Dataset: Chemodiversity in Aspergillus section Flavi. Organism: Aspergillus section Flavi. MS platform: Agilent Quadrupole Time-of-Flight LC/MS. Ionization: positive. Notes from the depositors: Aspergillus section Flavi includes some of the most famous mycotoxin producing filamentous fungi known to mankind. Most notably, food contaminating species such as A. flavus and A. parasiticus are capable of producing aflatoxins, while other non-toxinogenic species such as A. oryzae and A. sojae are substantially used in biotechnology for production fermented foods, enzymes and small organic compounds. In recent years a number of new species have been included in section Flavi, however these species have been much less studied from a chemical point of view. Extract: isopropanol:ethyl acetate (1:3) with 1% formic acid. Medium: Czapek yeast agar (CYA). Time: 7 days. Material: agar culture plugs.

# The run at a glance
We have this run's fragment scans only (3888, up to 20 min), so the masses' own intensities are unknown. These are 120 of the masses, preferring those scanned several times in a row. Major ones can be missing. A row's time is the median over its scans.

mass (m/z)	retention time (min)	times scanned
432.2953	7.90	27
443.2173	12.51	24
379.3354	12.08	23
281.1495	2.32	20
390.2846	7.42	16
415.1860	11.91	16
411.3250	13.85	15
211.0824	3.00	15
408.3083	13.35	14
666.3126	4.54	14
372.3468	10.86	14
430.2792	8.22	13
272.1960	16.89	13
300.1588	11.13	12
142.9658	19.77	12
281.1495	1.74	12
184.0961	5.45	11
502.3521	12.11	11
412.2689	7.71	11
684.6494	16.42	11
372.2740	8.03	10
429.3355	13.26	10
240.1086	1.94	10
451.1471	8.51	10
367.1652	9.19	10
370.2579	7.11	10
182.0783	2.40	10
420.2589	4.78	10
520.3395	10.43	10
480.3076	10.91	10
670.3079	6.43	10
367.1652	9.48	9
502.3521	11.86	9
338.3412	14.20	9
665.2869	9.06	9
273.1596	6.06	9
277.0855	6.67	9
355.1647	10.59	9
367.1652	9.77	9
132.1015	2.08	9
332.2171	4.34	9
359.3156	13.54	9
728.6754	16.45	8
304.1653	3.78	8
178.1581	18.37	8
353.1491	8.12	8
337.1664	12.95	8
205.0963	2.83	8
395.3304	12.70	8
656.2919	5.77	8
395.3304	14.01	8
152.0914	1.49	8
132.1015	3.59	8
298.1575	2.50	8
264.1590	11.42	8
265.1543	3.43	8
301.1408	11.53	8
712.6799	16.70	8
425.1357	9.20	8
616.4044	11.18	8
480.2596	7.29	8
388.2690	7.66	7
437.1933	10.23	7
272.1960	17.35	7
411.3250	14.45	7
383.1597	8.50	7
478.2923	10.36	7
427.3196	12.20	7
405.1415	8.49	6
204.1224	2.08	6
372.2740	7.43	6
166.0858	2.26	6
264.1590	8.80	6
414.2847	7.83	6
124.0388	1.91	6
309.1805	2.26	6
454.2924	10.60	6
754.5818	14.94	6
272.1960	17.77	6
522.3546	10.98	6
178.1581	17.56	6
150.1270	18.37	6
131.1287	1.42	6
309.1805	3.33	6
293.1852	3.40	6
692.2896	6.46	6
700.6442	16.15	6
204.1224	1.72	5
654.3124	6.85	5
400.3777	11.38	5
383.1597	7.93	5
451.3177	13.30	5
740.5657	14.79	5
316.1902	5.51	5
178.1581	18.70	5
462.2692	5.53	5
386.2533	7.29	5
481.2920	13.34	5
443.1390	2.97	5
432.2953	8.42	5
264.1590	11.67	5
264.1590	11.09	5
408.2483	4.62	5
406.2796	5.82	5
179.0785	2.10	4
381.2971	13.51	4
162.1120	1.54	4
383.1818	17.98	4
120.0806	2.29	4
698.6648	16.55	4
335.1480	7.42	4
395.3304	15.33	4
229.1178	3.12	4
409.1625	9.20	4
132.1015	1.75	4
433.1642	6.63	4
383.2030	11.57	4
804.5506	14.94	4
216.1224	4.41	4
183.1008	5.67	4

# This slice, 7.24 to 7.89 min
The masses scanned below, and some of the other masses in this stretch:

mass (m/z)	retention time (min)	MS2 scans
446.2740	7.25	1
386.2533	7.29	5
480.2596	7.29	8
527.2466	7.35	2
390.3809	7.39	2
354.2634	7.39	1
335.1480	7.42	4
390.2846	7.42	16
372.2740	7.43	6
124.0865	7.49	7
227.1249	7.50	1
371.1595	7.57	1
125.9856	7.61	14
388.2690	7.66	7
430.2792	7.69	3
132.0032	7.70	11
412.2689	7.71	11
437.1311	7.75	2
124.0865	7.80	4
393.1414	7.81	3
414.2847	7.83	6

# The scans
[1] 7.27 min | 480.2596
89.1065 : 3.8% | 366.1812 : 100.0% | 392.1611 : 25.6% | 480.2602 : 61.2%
Formula: undetermined. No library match.

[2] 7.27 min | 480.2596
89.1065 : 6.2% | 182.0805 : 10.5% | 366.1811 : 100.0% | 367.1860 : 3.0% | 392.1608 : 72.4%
Fragments with one fitting formula: 89.1065 C4H13N2+. Ranked ion formulas (unconfirmed): C26H34N5O4+, score 0.20. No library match.

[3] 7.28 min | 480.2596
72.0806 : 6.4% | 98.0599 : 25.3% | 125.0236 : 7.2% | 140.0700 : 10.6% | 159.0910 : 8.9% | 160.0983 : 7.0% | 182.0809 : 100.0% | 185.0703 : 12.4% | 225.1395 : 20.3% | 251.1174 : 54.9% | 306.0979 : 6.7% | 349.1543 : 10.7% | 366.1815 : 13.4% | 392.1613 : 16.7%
Fragments with one fitting formula: 159.0910 C10H11N2+, 125.0236 C6H5O3+, 98.0599 C5H8NO+, 72.0806 C4H10N+. Formula: undetermined. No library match.

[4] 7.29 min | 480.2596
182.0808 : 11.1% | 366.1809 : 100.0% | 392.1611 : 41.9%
Formula: undetermined. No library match.

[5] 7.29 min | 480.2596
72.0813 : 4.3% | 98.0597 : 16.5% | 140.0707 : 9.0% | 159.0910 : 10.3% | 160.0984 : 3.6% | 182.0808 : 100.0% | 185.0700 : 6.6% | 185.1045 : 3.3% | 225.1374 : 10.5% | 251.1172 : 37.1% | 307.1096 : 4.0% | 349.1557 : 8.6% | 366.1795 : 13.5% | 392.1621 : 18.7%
Fragments with one fitting formula: 159.0910 C10H11N2+, 140.0707 C7H10NO2+, 98.0597 C5H8NO+. Ranked ion formulas (unconfirmed): C26H34N5O4+, score 0.12. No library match.

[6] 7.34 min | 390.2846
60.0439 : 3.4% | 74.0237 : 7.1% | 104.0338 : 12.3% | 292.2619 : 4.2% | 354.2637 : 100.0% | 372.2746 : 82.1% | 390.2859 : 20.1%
Ion C20H40NO6+, likely [M+H]+ of C20H39NO6; structure open. Confidence 0.99. Likely class: Fatty Acyls.
Structure candidates for C20H39NO6 [M+H]+, most likely first: 33% sphingofungin B, CCCCCCC(O)CCCCCCC=CC(O)C(O)C(O)C(N)C(=O)O; 67% other
Peaks: m/z 74.0237 C2H4NO2+; m/z 104.0338 C3H6NO3+; m/z 292.2619 C19H34NO+; m/z 354.2637 C20H36NO4+ (loss of 2 H2O); m/z 372.2746 C20H38NO5+ (loss of H2O); m/z 390.2859 C20H40NO6+ (precursor)

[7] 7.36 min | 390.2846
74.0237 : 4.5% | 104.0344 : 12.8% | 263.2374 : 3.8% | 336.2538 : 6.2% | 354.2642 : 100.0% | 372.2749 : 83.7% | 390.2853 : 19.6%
Ion C20H40NO6+, likely [M+H]+ of C20H39NO6; structure open. Confidence 0.99.
Structure candidates for C20H39NO6 [M+H]+, most likely first: 33% sphingofungin B, CCCCCCC(O)CCCCCCC=CC(O)C(O)C(O)C(N)C(=O)O; 67% other
Peaks: m/z 74.0237 C2H4NO2+; m/z 104.0344 C3H6NO3+; m/z 336.2538 C20H34NO3+ (loss of 3 H2O); m/z 354.2642 C20H36NO4+ (loss of 2 H2O); m/z 372.2749 C20H38NO5+ (loss of H2O); m/z 390.2853 C20H40NO6+ (precursor)

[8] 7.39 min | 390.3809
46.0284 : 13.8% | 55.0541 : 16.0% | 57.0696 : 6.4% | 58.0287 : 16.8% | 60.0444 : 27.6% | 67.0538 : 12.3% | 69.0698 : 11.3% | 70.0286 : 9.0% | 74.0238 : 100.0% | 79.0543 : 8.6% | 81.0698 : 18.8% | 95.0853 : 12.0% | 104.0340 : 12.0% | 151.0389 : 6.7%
Fragments with one fitting formula: 104.0340 C3H6NO3+, 95.0853 C7H11+, 81.0698 C6H9+, 79.0543 C6H7+, 74.0238 C2H4NO2+, 70.0286 C3H4NO+, 69.0698 C5H9+, 67.0538 C5H7+, 60.0444 C2H6NO+, 58.0287 C2H4NO+, 57.0696 C4H9+, 55.0541 C4H7+. Formula: undetermined. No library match.

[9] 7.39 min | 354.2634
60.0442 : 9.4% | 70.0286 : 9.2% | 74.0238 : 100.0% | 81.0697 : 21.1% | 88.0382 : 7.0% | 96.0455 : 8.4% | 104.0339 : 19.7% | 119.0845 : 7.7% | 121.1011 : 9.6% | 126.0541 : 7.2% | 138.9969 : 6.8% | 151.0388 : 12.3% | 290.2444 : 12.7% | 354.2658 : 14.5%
Elutes with scan 6, and together they fit one molecule, C20H39NO6, as [M+H]+ there and [M+H-2H2O]+ here. So this ion is probably C20H36NO4+.
Peaks: m/z 60.0442 C2H6NO+; m/z 70.0286 C3H4NO+; m/z 74.0238 C2H4NO2+; m/z 81.0697 C6H9+; m/z 88.0382 C3H6NO2+; m/z 104.0339 C3H6NO3+; m/z 119.0845 C9H11+; m/z 121.1011 C9H13+; m/z 126.0541 C6H8NO2+; m/z 151.0388 C8H7O3+; m/z 354.2658 C20H36NO4+ (precursor)

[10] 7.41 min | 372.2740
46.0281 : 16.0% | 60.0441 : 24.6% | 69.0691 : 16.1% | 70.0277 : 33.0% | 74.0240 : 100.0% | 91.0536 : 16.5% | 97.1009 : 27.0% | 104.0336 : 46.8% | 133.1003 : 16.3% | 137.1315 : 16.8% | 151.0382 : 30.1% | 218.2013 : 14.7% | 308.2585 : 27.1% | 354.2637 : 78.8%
Ion formula C20H38NO5+; adduct and structure open. Confidence 1.00.
Peaks: m/z 46.0281 CH4NO+; m/z 60.0441 C2H6NO+; m/z 69.0691 C5H9+; m/z 70.0277 C3H4NO+; m/z 74.0240 C2H4NO2+; m/z 91.0536 C7H7+; m/z 97.1009 C7H13+; m/z 104.0336 C3H6NO3+; m/z 133.1003 C10H13+; m/z 137.1315 C10H17+; m/z 151.0382 C8H7O3+; m/z 218.2013 C16H26+•; m/z 308.2585 C19H34NO2+ (loss of CH2O2 + H2O); m/z 354.2637 C20H36NO4+ (loss of H2O)

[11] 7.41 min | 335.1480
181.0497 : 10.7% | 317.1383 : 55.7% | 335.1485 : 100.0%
Ion C18H23O6+, likely [M+H]+ of C18H22O6; structure open. A better scan would help confirm this. Confidence 0.91.
Structure candidates for C18H22O6 [M+H]+, most likely first: 35% 7-(5,7-dimethoxy-4-oxochromen-2-yl)heptanoic acid, COc1cc(OC)c2c(=O)cc(CCCCCCC(=O)O)oc2c1; 6% Penithochromone D, COC(=O)CCCCCCc1cc(=O)c2c(OC)cc(O)cc2o1; 59% other
Peaks: m/z 181.0497 C9H9O4+; m/z 317.1383 C18H21O5+ (loss of H2O); m/z 335.1485 C18H23O6+ (precursor)

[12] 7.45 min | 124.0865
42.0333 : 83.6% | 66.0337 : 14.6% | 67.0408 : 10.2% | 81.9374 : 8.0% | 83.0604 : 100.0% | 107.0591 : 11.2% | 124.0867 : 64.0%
Ion formula C6H10N3+; adduct and structure open. Confidence 1.00.
Peaks: m/z 42.0333 C2H4N+ (loss of C4H6N2); m/z 66.0337 C4H4N+ (loss of C2H6N2); m/z 83.0604 C4H7N2+ (loss of C2H3N); m/z 107.0591 C6H7N2+ (loss of NH3); m/z 124.0867 C6H10N3+ (precursor)

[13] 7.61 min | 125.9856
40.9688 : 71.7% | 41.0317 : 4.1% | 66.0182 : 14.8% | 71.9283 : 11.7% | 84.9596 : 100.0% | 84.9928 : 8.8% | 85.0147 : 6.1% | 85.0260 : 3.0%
Reads as inorganic or metal-containing ion. Confidence 0.80.

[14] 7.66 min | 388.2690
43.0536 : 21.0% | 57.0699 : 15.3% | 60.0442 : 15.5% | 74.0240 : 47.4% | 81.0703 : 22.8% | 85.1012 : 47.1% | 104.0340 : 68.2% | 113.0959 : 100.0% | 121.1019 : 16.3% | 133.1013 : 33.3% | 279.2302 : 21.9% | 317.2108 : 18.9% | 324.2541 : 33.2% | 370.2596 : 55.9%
Ion C20H38NO6+, likely [M+H]+ of C20H37NO6; structure open. Confidence 0.96.
Structure candidates for C20H37NO6 [M+H]+, most likely first: 19% CCCCCCC(=O)CCCCCCC=CC(O)C(O)C(O)C(N)C(=O)O (in silico); 81% other
Peaks: m/z 43.0536 C3H7+; m/z 57.0699 C4H9+; m/z 60.0442 C2H6NO+; m/z 74.0240 C2H4NO2+; m/z 81.0703 C6H9+; m/z 85.1012 C6H13+; m/z 104.0340 C3H6NO3+; m/z 113.0959 C7H13O+; m/z 133.1013 C10H13+; m/z 279.2302 C18H31O2+; m/z 317.2108 C20H29O3+; m/z 370.2596 C20H36NO5+ (loss of H2O)

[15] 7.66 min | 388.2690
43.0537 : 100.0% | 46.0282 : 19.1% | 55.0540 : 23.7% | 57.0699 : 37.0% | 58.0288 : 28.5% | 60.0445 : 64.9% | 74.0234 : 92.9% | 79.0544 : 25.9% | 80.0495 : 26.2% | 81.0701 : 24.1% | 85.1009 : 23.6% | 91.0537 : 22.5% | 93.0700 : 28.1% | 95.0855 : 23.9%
Ion C20H38NO6+, likely [M+H]+ of C20H37NO6; structure open. Confidence 0.92.
Structure candidates for C20H37NO6 [M+H]+, most likely first: 19% CCCCCCC(=O)CCCCCCC=CC(O)C(O)C(O)C(N)C(=O)O (in silico); 81% other
Peaks: m/z 43.0537 C3H7+; m/z 46.0282 CH4NO+; m/z 55.0540 C4H7+; m/z 57.0699 C4H9+; m/z 58.0288 C2H4NO+; m/z 60.0445 C2H6NO+; m/z 74.0234 C2H4NO2+; m/z 79.0544 C6H7+; m/z 80.0495 C5H6N+; m/z 81.0701 C6H9+; m/z 85.1009 C6H13+; m/z 91.0537 C7H7+; m/z 93.0700 C7H9+; m/z 95.0855 C7H11+

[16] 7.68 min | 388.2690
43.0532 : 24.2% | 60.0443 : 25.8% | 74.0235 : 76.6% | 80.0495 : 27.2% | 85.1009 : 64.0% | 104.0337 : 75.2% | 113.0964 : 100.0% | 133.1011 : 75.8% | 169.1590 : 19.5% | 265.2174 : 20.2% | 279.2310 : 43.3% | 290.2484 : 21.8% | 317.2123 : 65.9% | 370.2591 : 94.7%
Ion C20H38NO6+, likely [M+H]+ of C20H37NO6; structure open. Confidence 0.95.
Structure candidates for C20H37NO6 [M+H]+, most likely first: 19% CCCCCCC(=O)CCCCCCC=CC(O)C(O)C(O)C(N)C(=O)O (in silico); 81% other
Peaks: m/z 43.0532 C3H7+; m/z 60.0443 C2H6NO+; m/z 74.0235 C2H4NO2+; m/z 80.0495 C5H6N+; m/z 85.1009 C6H13+; m/z 104.0337 C3H6NO3+; m/z 113.0964 C7H13O+; m/z 133.1011 C10H13+; m/z 169.1590 C11H21O+; m/z 279.2310 C18H31O2+; m/z 290.2484 C19H32NO+; m/z 370.2591 C20H36NO5+ (loss of H2O)

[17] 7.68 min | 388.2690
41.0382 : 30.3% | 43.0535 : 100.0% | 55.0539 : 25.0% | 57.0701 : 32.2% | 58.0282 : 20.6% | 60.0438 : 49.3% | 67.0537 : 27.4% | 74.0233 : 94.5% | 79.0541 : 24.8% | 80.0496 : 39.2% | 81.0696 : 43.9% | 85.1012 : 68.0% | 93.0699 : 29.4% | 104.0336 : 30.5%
Ion C20H38NO6+, likely [M+H]+ of C20H37NO6; structure open. Confidence 0.91.
Structure candidates for C20H37NO6 [M+H]+, most likely first: 19% CCCCCCC(=O)CCCCCCC=CC(O)C(O)C(O)C(N)C(=O)O (in silico); 81% other
Peaks: m/z 41.0382 C3H5+; m/z 43.0535 C3H7+; m/z 55.0539 C4H7+; m/z 57.0701 C4H9+; m/z 58.0282 C2H4NO+; m/z 60.0438 C2H6NO+; m/z 67.0537 C5H7+; m/z 74.0233 C2H4NO2+; m/z 79.0541 C6H7+; m/z 80.0496 C5H6N+; m/z 81.0696 C6H9+; m/z 85.1012 C6H13+; m/z 93.0699 C7H9+; m/z 104.0336 C3H6NO3+

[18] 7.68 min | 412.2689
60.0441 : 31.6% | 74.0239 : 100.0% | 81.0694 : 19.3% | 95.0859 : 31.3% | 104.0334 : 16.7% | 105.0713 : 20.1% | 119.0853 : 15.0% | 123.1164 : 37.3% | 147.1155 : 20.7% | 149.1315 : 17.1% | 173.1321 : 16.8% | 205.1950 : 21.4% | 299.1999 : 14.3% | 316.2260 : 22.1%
Ion C22H38NO6+, likely [M+H]+ of C22H37NO6; structure open. Confidence 0.82.
Structure candidates for C22H37NO6 [M+H]+, most likely first: 30% CCCCCCC(=O)CCCCCCC=CC(O)C1OC(=O)C(NC(C)=O)C1O; 70% other
Peaks: m/z 60.0441 C2H6NO+; m/z 74.0239 C2H4NO2+; m/z 81.0694 C6H9+; m/z 95.0859 C7H11+; m/z 104.0334 C3H6NO3+; m/z 119.0853 C9H11+; m/z 123.1164 C9H15+; m/z 147.1155 C11H15+; m/z 149.1315 C11H17+; m/z 173.1321 C13H17+; m/z 205.1950 C15H25+; m/z 299.1999 C20H27O2+; m/z 316.2260 C20H30NO2+

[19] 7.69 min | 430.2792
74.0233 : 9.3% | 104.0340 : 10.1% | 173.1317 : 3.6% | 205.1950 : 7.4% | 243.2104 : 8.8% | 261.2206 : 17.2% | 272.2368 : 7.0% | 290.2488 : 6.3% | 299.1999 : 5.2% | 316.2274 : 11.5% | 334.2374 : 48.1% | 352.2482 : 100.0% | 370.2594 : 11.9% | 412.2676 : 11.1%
Ion C22H40NO7+, likely [M+H]+ of C22H39NO7; structure open. Confidence 0.82.
Peaks: m/z 74.0233 C2H4NO2+; m/z 104.0340 C3H6NO3+; m/z 205.1950 C15H25+; m/z 261.2206 C18H29O+; m/z 272.2368 C19H30N+; m/z 299.1999 C20H27O2+; m/z 316.2274 C20H30NO2+; m/z 334.2374 C20H32NO3+; m/z 352.2482 C20H34NO4+ (loss of C2H6O3); m/z 370.2594 C20H36NO5+ (loss of C2H4O2); m/z 412.2676 C22H38NO6+ (loss of H2O)

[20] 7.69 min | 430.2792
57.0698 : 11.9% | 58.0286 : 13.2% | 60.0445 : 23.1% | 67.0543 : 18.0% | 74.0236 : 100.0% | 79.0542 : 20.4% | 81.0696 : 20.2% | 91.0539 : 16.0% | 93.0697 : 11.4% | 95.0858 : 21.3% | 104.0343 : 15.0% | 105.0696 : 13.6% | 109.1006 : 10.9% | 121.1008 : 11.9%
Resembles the [M+H-H2O]+ spectrum of 4-acetyloxy-2-amino-3,5,14-trihydroxyicos-6-enoic acid (CCCCCCC(O)CCCCCCC=CC(O)C(OC(C)=O)C(O)C(N)C(=O)O, m/z 414.2850); the precursor differs by +O. (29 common, 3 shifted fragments) That gives C22H40NO7+. The scaffold is a hypothesis.
Peaks: m/z 57.0698 C4H9+; m/z 58.0286 C2H4NO+; m/z 60.0445 C2H6NO+; m/z 67.0543 C5H7+; m/z 74.0236 C2H4NO2+; m/z 79.0542 C6H7+; m/z 81.0696 C6H9+; m/z 91.0539 C7H7+; m/z 93.0697 C7H9+; m/z 95.0858 C7H11+; m/z 104.0343 C3H6NO3+; m/z 105.0696 C8H9+; m/z 109.1006 C8H13+; m/z 121.1008 C9H13+

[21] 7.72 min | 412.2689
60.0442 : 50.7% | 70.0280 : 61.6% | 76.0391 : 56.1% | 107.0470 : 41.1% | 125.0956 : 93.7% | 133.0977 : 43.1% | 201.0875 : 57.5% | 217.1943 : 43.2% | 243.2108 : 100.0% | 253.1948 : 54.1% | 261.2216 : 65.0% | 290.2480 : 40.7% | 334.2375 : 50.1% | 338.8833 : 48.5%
Ranked ion formulas (unconfirmed): C22H38NO6+, score 0.65. Under C22H38NO6+: fragments: 334.2375 C20H32NO3+, 290.2480 C19H32NO+, 261.2216 C18H29O+, 253.1948 C19H25+, 243.2108 C18H27+, 217.1943 C16H25+, 125.0956 C8H13O+. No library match.

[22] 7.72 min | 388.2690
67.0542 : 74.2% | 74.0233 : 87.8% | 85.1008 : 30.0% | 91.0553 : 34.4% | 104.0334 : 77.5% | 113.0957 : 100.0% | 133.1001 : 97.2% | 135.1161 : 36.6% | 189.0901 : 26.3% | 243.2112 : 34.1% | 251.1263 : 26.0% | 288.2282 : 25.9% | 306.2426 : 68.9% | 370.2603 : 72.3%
Ion formula probably C20H38NO6+. Confidence 0.57.
Peaks: m/z 67.0542 C5H7+; m/z 74.0233 C2H4NO2+; m/z 85.1008 C6H13+; m/z 104.0334 C3H6NO3+; m/z 113.0957 C7H13O+; m/z 133.1001 C10H13+; m/z 135.1161 C10H15+; m/z 189.0901 C12H13O2+; m/z 306.2426 C19H32NO2+

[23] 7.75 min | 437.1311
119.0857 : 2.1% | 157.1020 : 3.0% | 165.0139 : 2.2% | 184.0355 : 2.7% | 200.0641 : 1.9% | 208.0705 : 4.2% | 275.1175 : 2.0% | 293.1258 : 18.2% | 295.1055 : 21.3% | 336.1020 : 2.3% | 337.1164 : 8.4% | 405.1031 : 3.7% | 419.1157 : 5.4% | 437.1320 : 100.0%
Ion formula C21H22N2NaO7+; adduct and structure open. This ion alone may not settle the call. Confidence 0.90.
Peaks: m/z 119.0857 C9H11+; m/z 165.0139 C3H5N2O6+; m/z 184.0355 C9H7NNaO2+; m/z 275.1175 C18H15N2O+; m/z 293.1258 C16H18N2NaO2+; m/z 405.1031 C20H18N2NaO6+ (loss of CH4O); m/z 437.1320 C21H22N2NaO7+ (precursor)

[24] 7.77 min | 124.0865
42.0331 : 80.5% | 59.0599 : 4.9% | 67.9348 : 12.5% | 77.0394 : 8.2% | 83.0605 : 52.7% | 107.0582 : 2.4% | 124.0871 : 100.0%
Ion formula C6H10N3+; adduct and structure open. Confidence 1.00.
Peaks: m/z 42.0331 C2H4N+ (loss of C4H6N2); m/z 59.0599 C2H7N2+ (loss of C4H3N); m/z 83.0605 C4H7N2+ (loss of C2H3N); m/z 124.0871 C6H10N3+ (precursor)

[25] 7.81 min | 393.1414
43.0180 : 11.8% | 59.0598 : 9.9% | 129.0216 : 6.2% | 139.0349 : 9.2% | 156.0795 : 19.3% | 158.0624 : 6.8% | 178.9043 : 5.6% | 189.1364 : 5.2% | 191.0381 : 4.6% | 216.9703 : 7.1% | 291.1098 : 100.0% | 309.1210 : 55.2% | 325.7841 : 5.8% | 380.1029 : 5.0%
Ion formula probably C20H22N2NaO5+. Confidence 0.54.
Structure candidates for C20H22N2O5 [M+Na]+, most likely first: 22% Speradine D, CC(=O)CC(=O)N1C(=O)C2C(Cc3cccc4c3C2(O)C(=O)N4C)C1(C)C; 78% other
Peaks: m/z 43.0180 C2H3O+; m/z 59.0598 C2H7N2+; m/z 139.0349 C2H7N2O5+; m/z 156.0795 C11H10N+; m/z 291.1098 C16H16N2NaO2+; m/z 309.1210 C16H18N2NaO3+ (loss of C4H4O2)

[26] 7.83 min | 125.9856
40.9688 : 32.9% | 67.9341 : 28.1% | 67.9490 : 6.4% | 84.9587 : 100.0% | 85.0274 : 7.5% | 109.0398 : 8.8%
Reads as inorganic or metal-containing ion. Confidence 0.80.

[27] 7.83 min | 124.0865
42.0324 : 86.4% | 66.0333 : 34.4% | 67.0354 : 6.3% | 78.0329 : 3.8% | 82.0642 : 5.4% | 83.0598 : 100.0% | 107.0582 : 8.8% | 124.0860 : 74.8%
Ion formula C6H10N3+; adduct and structure open. Confidence 1.00.
Peaks: m/z 66.0333 C4H4N+ (loss of C2H6N2); m/z 82.0642 C5H8N+ (loss of CH2N2); m/z 83.0598 C4H7N2+ (loss of C2H3N); m/z 124.0860 C6H10N3+ (precursor)

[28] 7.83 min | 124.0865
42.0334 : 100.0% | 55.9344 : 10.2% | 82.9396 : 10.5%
Ion C6H10N3+, likely [M+H]+ of C6H9N3; structure open. Confidence 0.77.
Structure candidates for C6H9N3 [M+H]+, most likely first: 33% benzene-1,3,5-triamine, Nc1cc(N)cc(N)c1; 9% 3,3'-Iminobispropanenitrile, N#CCCNCCC#N; 7% benzene-1,2,4-triamine, Nc1ccc(N)c(N)c1; 4% 2-amino-4,6-dimethylpyrimidine, Cc1cc(C)nc(N)n1; 47% other
Peaks: m/z 42.0334 C2H4N+ (loss of C4H6N2)

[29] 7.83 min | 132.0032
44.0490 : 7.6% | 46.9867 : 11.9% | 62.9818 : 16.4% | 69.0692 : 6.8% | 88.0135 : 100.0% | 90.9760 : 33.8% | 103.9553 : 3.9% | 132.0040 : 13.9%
Reads as inorganic or metal-containing ion. A better scan would help confirm this. Confidence 0.78.

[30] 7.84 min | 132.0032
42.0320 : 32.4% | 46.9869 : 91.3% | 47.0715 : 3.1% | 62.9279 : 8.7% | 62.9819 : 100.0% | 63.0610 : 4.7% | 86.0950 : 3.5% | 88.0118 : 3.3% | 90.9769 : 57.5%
Reads as inorganic or metal-containing ion. Confidence 0.80.

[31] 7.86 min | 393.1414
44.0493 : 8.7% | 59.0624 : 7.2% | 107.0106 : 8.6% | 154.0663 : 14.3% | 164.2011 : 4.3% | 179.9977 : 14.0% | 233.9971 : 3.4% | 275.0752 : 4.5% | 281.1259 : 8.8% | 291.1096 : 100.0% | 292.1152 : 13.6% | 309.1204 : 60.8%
Ion formula probably C20H22N2NaO5+. A better scan would help confirm this. Confidence 0.72.
Structure candidates for C20H22N2O5 [M+Na]+, most likely first: 14% Speradine D, CC(=O)CC(=O)N1C(=O)C2C(Cc3cccc4c3C2(O)C(=O)N4C)C1(C)C; 86% other
Peaks: m/z 44.0493 C2H6N+; m/z 107.0106 C4H4NaO2+; m/z 281.1259 C15H18N2NaO2+; m/z 291.1096 C16H16N2NaO2+; m/z 309.1204 C16H18N2NaO3+ (loss of C4H4O2)

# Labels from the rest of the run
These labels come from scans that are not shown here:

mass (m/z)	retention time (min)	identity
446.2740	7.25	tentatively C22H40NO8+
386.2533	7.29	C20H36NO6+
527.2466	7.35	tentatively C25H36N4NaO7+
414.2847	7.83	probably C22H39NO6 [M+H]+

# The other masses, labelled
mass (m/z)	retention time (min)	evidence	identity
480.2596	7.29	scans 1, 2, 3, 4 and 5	unknown
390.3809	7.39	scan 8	unknown
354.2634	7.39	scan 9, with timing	probably [M+H-2H2O]+ of the molecule that gives 390.2846 (C20H39NO6)
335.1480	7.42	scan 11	probably C18H22O6 [M+H]+
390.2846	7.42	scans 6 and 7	probably C20H39NO6 [M+H]+
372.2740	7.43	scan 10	C20H38NO5+
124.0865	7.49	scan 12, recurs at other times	C6H10N3+ (perhaps background, or a peak's tail)
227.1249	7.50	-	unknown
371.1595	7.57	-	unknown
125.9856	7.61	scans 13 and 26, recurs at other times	probably an inorganic or metal-containing ion (perhaps background, or a peak's tail)
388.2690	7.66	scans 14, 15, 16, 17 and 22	probably C20H37NO6 [M+H]+
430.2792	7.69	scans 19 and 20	probably C22H39NO7 [M+H]+
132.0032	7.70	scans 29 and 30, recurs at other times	probably an inorganic or metal-containing ion (perhaps background, or a peak's tail)
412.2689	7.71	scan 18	probably C22H37NO6 [M+H]+
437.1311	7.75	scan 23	probably C21H22N2NaO7+
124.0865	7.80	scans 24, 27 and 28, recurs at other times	probably C6H9N3 [M+H]+ (perhaps background, or a peak's tail)
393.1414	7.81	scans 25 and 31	tentatively C20H22N2NaO5+

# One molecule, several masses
- At 7.42 min, 2 masses probably come from one molecule, C20H39NO6: 390.2846 [M+H]+ and 354.2634 [M+H-2H2O]+.